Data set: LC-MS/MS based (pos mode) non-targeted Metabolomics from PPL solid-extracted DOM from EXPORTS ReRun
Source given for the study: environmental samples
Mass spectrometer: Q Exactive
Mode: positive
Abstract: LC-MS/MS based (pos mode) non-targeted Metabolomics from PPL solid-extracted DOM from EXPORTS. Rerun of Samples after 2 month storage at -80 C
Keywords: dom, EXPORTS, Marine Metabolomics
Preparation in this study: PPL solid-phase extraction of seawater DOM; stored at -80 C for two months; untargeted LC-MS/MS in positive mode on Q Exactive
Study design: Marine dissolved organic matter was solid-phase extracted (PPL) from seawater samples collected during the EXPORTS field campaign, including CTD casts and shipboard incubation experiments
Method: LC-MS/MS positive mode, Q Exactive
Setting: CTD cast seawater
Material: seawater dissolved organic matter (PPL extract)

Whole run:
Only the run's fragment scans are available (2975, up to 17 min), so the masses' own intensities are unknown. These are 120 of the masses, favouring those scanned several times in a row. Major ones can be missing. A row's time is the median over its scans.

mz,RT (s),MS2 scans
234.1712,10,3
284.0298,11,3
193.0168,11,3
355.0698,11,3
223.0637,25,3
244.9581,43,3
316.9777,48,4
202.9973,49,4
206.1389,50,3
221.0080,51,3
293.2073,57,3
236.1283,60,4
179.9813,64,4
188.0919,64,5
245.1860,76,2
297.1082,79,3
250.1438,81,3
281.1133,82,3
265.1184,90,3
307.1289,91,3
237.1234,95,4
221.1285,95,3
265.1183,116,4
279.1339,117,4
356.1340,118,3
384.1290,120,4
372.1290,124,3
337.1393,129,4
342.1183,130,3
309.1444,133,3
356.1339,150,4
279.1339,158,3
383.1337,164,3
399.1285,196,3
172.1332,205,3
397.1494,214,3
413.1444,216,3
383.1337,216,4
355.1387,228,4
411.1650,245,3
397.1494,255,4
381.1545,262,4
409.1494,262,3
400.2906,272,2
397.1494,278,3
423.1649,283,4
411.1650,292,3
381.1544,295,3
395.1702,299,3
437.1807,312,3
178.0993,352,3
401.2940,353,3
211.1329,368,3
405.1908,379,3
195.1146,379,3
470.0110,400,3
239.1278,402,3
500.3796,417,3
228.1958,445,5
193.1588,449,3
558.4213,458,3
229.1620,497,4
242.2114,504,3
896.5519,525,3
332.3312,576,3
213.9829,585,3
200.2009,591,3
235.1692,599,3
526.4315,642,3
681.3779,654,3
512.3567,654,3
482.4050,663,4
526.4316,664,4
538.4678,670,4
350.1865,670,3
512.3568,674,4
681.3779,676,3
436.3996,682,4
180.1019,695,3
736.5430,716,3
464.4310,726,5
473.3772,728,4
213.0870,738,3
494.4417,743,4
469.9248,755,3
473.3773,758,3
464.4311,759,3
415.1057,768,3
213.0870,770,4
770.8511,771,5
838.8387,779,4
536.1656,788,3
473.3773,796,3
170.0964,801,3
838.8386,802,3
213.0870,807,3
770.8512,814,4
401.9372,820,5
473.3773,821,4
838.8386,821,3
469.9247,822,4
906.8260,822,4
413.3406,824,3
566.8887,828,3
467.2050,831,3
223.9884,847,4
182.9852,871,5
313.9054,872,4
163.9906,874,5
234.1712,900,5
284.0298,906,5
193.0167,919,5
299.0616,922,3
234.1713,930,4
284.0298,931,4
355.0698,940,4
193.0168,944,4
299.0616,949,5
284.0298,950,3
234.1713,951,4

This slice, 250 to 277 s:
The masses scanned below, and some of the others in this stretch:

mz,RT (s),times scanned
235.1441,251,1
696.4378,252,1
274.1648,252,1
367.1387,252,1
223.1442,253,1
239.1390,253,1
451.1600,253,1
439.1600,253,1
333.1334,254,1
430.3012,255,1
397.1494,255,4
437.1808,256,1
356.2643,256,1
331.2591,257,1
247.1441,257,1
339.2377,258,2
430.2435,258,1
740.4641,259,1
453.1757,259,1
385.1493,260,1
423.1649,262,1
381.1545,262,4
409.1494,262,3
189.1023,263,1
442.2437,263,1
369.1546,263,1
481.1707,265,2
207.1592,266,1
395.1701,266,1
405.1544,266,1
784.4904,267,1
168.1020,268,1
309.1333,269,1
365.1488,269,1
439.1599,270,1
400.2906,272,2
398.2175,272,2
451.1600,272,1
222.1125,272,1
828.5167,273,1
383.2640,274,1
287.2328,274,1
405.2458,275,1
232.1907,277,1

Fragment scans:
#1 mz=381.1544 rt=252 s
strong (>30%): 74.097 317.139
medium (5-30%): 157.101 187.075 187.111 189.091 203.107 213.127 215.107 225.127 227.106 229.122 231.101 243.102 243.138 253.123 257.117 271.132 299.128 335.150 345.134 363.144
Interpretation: Ion C19H25O8+, likely [M+H]+ of C19H24O8; structure open.
Assigned peaks: 157.101 C12H13+; 187.075 C12H11O2+; 187.111 C13H15O+; 189.091 C12H13O2+; 203.107 C13H15O2+; 215.107 C14H15O2+; 225.127 C16H17O+; 231.101 C14H15O3+; 243.102 C15H15O3+; 253.123 C17H17O2+; 317.139 C18H21O5+ (loss of CH2O2 + H2O); 335.150 C18H23O6+ (loss of CH2O2); 345.134 C19H21O6+ (loss of 2 H2O); 363.144 C19H23O7+ (loss of H2O)

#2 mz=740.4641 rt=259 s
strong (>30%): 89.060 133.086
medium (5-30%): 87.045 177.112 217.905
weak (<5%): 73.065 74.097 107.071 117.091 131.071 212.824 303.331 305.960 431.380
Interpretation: Likely HO-PEG16-OH, OCCOCCOCCOCCOCCOCCOCCOCCOCCOCCOCCOCCOCCOCCOCCOCCO (C32H66O17, [M+NH4]+). Class: Organooxygen compounds.
Candidates for C32H66O17 [M+NH4]+, with the chance of each: HO-PEG16-OH, OCCOCCOCCOCCOCCOCCOCCOCCOCCOCCOCCOCCOCCOCCOCCOCCO: 0.84; something else: 0.16
Assigned peaks: 87.045 C4H7O2+; 89.060 C4H9O2+ (piece *CCOCCO); 133.086 C6H13O3+ (piece *CCOCCOCCO); 177.112 C8H17O4+ (piece *CCOCCOCCOCCO)

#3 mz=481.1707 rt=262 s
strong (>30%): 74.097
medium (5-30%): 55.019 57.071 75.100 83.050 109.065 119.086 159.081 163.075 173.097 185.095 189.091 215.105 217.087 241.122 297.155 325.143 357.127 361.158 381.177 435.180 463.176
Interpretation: Low-mass fragments fit 159.081 C11H11O+, 119.086 C9H11+, 109.065 C7H9O+, 74.097 C4H12N+.

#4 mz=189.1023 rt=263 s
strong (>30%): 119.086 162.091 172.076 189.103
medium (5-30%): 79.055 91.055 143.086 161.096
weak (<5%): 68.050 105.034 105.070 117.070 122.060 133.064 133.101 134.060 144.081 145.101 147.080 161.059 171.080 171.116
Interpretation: Composition C11H13N2O+; not identified further.
Assigned peaks: 68.050 C4H6N+; 79.055 C6H7+; 91.055 C7H7+ (loss of C4H6N2O); 105.070 C8H9+ (loss of C3H4N2O); 119.086 C9H11+ (loss of C2H2N2O); 122.060 C7H8NO+ (loss of C4H5N); 162.091 C10H12NO+ (loss of HCN); 172.076 C11H10NO+ (loss of NH3); 189.103 C11H13N2O+ (precursor)

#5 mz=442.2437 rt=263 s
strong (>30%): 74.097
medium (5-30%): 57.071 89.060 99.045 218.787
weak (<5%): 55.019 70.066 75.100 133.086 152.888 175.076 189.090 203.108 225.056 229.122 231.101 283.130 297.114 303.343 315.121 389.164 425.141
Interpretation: Best ion formula, uncertain: C22H36NO8+.
Assigned peaks: 57.071 C4H9+; 74.097 C4H12N+; 89.060 C4H9O2+; 99.045 C5H7O2+

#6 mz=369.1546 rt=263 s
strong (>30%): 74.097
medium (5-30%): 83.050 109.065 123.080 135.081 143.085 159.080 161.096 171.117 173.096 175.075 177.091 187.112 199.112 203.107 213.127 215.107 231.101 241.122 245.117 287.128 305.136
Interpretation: Ion C18H25O8+, likely [M+H]+ of C18H24O8; structure open.
Assigned peaks: 83.050 C5H7O+; 109.065 C7H9O+; 123.080 C8H11O+; 135.081 C9H11O+; 143.085 C11H11+; 159.080 C11H11O+; 161.096 C11H13O+; 171.117 C13H15+; 173.096 C12H13O+; 175.075 C11H11O2+; 177.091 C11H13O2+; 187.112 C13H15O+; 199.112 C14H15O+; 203.107 C13H15O2+; 215.107 C14H15O2+; 231.101 C14H15O3+; 287.128 C17H19O4+

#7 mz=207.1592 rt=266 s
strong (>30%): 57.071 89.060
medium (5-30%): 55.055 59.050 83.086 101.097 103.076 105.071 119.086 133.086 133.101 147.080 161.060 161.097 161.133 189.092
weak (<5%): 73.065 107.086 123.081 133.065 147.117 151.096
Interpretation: [M+H]+ of C10H22O4; probably Triethylene glycol monobutyl ether, CCCCOCCOCCOCCO or a near isomer.
Candidates for C10H22O4 [M+H]+, with the chance of each: Triethylene glycol monobutyl ether, CCCCOCCOCCOCCO: 0.36; something else: 0.64
Assigned peaks: 55.055 C4H7+; 57.071 C4H9+; 59.050 C3H7O+; 83.086 C6H11+; 89.060 C4H9O2+; 101.097 C6H13O+; 103.076 C5H11O2+; 105.071 C8H9+; 107.086 C8H11+; 119.086 C9H11+; 133.086 C6H13O3+ (loss of C4H10O); 151.096 C6H15O4+ (loss of C4H8)

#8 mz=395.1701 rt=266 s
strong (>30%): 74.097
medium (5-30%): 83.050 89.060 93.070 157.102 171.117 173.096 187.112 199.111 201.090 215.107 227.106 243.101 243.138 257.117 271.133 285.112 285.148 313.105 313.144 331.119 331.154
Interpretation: Ion C20H27O8+, likely [M+H]+ of C20H26O8; structure open.
Assigned peaks: 83.050 C5H7O+; 89.060 C4H9O2+; 93.070 C7H9+; 157.102 C12H13+; 171.117 C13H15+; 173.096 C12H13O+; 187.112 C13H15O+; 199.111 C14H15O+; 215.107 C14H15O2+; 227.106 C15H15O2+; 243.101 C15H15O3+; 243.138 C16H19O2+; 271.133 C17H19O3+; 285.112 C17H17O4+; 313.144 C19H21O4+; 331.119 C18H19O6+; 331.154 C19H23O5+ (loss of CH2O2 + H2O)

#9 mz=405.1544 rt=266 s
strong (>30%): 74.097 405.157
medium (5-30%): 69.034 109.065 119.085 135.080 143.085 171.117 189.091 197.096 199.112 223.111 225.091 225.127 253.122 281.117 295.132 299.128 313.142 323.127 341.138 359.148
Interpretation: Composition C21H25O8+; not identified further.
Assigned peaks: 69.034 C4H5O+; 109.065 C7H9O+; 119.085 C9H11+; 135.080 C9H11O+; 143.085 C11H11+; 171.117 C13H15+; 189.091 C12H13O2+; 197.096 C14H13O+; 199.112 C14H15O+; 253.122 C17H17O2+; 281.117 C18H17O3+; 299.128 C18H19O4+; 405.157 C21H25O8+ (precursor)

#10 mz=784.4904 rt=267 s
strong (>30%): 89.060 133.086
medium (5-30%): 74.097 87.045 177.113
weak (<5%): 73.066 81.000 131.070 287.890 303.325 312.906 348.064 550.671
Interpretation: Likely HO-PEG17-OH, OCCOCCOCCOCCOCCOCCOCCOCCOCCOCCOCCOCCOCCOCCOCCOCCOCCO (C34H70O18, [M+NH4]+).
Candidates for C34H70O18 [M+NH4]+, with the chance of each: HO-PEG17-OH, OCCOCCOCCOCCOCCOCCOCCOCCOCCOCCOCCOCCOCCOCCOCCOCCOCCO: 0.86; something else: 0.14
Assigned peaks: 73.066 C4H9O+; 87.045 C4H7O2+; 89.060 C4H9O2+ (piece *CCOCCO); 131.070 C6H11O3+; 133.086 C6H13O3+ (piece *CCOCCOCCO); 177.113 C8H17O4+ (piece *CCOCCOCCOCCO)

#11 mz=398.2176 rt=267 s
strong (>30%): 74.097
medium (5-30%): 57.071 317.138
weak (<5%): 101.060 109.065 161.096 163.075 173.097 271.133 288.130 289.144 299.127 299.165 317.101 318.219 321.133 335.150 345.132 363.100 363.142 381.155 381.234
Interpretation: Best ion formula, uncertain: C20H32NO7+.
Assigned peaks: 57.071 C4H9+; 74.097 C4H12N+

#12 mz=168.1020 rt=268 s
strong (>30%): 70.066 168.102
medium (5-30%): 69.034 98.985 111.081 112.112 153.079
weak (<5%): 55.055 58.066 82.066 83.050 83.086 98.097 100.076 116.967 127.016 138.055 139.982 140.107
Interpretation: Composition C9H14NO2+; not identified further.
Assigned peaks: 55.055 C4H7+; 69.034 C4H5O+ (loss of C5H9NO); 70.066 C4H8N+ (loss of C5H6O2); 83.050 C5H7O+ (loss of C4H7NO); 111.081 C7H11O+ (loss of C2H3NO); 112.112 C7H14N+ (loss of C2O2); 140.107 C8H14NO+ (loss of CO); 153.079 C8H11NO2+•; 168.102 C9H14NO2+ (precursor)

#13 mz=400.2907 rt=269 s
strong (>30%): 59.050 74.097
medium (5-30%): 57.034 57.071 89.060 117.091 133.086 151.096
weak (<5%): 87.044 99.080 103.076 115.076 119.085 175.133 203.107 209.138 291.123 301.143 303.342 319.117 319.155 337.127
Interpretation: Best ion formula, uncertain: C18H42NO8+.
Assigned peaks: 57.034 C3H5O+; 57.071 C4H9+; 59.050 C3H7O+; 89.060 C4H9O2+; 117.091 C6H13O2+; 133.086 C6H13O3+; 151.096 C6H15O4+; 175.133 C9H19O3+

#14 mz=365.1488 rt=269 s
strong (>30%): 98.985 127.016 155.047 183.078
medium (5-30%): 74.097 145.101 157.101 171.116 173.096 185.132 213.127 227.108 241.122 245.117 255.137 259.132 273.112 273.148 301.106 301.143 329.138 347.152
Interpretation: Composition C12H31O8P2+; not identified further.
Assigned peaks: 98.985 H4O4P+; 127.016 C2H8O4P+; 145.101 C11H13+; 155.047 C4H12O4P+; 157.101 C12H13+; 173.096 C12H13O+; 183.078 C6H16O4P+; 213.127 C8H22O4P+

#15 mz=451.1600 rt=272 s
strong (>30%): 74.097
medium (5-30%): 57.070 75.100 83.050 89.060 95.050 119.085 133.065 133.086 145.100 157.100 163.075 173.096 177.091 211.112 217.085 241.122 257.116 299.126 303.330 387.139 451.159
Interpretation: Low-mass fragments fit 133.065 C9H9O+, 119.085 C9H11+, 95.050 C6H7O+, 89.060 C4H9O2+, 83.050 C5H7O+, 74.097 C4H12N+, 57.070 C4H9+.

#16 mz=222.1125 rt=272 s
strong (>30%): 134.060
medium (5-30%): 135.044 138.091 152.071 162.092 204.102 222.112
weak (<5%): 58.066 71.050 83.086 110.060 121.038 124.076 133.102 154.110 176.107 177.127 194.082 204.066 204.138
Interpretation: Ion C12H16NO3+, likely [M+H]+ of C12H15NO3; structure open.
Assigned peaks: 134.060 C8H8NO+ (loss of C4H8O2); 135.044 C8H7O2+ (loss of C4H9NO); 138.091 C8H12NO+ (loss of C4H4O2); 152.071 C8H10NO2+ (loss of C4H6O); 162.092 C10H12NO+ (loss of C2H4O2); 176.107 C11H14NO+ (loss of CH2O2); 204.102 C12H14NO2+ (loss of H2O); 222.112 C12H16NO3+ (precursor)

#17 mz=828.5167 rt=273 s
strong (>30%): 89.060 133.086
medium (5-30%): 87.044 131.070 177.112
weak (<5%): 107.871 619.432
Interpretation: [M+NH4]+ of C36H74O19; best candidate, uncertain: OCCOCCOCCOCCOCCOCCOCCOCCOCCOCCOCCOCCOCCOCCOCCOCCOCCOCCO. Class: Organooxygen compounds.
Candidates for C36H74O19 [M+NH4]+, with the chance of each: OCCOCCOCCOCCOCCOCCOCCOCCOCCOCCOCCOCCOCCOCCOCCOCCOCCOCCO: 0.70; something else: 0.30
Assigned peaks: 87.044 C4H7O2+; 89.060 C4H9O2+; 131.070 C6H11O3+; 133.086 C6H13O3+; 177.112 C8H17O4+

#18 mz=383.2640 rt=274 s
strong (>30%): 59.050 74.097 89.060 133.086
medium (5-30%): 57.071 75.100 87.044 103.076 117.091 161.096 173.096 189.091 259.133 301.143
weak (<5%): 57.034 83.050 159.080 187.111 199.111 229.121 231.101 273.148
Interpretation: Ion C18H39O8+, likely [M+H]+ of C18H38O8; structure open.
Assigned peaks: 57.034 C3H5O+; 57.071 C4H9+; 59.050 C3H7O+; 83.050 C5H7O+; 87.044 C4H7O2+; 89.060 C4H9O2+; 103.076 C5H11O2+; 117.091 C6H13O2+; 133.086 C6H13O3+; 159.080 C11H11O+; 161.096 C11H13O+; 189.091 C12H13O2+

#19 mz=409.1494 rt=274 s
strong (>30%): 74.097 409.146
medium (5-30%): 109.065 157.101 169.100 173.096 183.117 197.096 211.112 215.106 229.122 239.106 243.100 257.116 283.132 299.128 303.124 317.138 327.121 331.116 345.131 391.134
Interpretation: Best ion formula, uncertain: C20H25O9+. A better scan would help confirm this.

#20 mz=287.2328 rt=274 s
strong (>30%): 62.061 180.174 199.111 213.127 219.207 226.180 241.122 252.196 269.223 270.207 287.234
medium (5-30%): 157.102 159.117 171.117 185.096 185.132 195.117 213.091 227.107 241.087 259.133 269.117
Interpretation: Ion C15H31N2O3+, likely [M+H]+ of C15H30N2O3; structure open.
Candidates for C15H30N2O3 [M+H]+, with the chance of each: NC(=O)CCCCCCCCCCCC(=O)NCCO (in silico): 0.13; something else: 0.87
Assigned peaks: 62.061 C2H8NO+; 157.102 C12H13+; 159.117 C12H15+; 219.207 C11H27N2O2+ (loss of C4H4O); 226.180 C13H24NO2+ (loss of C2H7NO); 252.196 C15H26NO2+ (loss of H2O + NH3); 269.223 C15H29N2O2+ (loss of H2O); 270.207 C15H28NO3+ (loss of NH3); 287.234 C15H31N2O3+ (precursor)

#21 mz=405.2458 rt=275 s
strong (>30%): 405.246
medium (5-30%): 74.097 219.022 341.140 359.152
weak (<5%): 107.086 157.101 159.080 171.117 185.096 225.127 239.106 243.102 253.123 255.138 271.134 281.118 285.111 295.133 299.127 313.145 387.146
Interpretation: Comes out with scan 18, and together they fit one molecule, C18H38O8, as [M+H]+ there and [M+Na]+ here. So this ion is probably C18H38NaO8+.

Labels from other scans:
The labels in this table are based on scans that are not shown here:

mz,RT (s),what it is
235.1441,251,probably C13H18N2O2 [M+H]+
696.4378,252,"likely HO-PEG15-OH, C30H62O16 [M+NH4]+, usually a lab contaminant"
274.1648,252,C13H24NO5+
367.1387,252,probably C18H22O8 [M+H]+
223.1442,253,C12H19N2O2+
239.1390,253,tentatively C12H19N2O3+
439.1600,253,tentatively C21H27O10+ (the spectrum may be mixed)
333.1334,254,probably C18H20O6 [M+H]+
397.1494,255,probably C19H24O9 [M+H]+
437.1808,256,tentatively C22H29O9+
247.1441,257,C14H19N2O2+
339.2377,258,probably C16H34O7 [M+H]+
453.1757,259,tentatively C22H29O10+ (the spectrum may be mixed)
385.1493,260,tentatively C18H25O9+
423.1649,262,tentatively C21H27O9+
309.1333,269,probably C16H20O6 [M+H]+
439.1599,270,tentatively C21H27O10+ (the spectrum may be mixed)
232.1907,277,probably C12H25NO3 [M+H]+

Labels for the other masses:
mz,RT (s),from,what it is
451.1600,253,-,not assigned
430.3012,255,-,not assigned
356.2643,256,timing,probably [M+NH4]+ of the molecule that gives 339.2377 (C16H34O7)
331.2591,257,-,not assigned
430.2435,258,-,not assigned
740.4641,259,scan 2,"likely HO-PEG16-OH, C32H66O17 [M+NH4]+, usually a lab contaminant"
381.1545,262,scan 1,probably C19H24O8 [M+H]+
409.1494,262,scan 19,tentatively C20H25O9+
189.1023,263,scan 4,C11H13N2O+
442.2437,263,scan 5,tentatively C22H36NO8+
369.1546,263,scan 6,probably C18H24O8 [M+H]+
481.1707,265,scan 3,not assigned
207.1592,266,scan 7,"likely Triethylene glycol monobutyl ether or an isomer, C10H22O4 [M+H]+, usually a lab contaminant"
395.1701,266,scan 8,probably C20H26O8 [M+H]+
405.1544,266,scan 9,C21H25O8+
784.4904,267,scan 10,"likely HO-PEG17-OH, C34H70O18 [M+NH4]+, usually a lab contaminant"
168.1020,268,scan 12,C9H14NO2+
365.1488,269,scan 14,C12H31O8P2+
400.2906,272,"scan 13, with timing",probably [M+NH4]+ of the molecule that gives 383.2640 (C18H38O8)
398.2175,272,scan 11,tentatively C20H32NO7+
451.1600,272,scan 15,not assigned
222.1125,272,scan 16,probably C12H15NO3 [M+H]+
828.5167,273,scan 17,"tentatively OCCOCCOCCOCCOCCOCCOCCOCCOCCOCCOCCOCCOCCOCCOCCOCCOCCOCCO, C36H74O19 [M+NH4]+, usually a lab contaminant"
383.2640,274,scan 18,probably C18H38O8 [M+H]+
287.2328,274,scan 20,probably C15H30N2O3 [M+H]+
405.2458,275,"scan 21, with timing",probably [M+Na]+ of the molecule that gives 383.2640 (C18H38O8)

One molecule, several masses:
- At 258 s, 2 masses probably come from one molecule, C16H34O7: 339.2377 [M+H]+ and 356.2643 [M+NH4]+.
- At 274 s, 3 masses probably come from one molecule, C18H38O8: 383.2640 [M+H]+, 405.2458 [M+Na]+ and 400.2906 [M+NH4]+.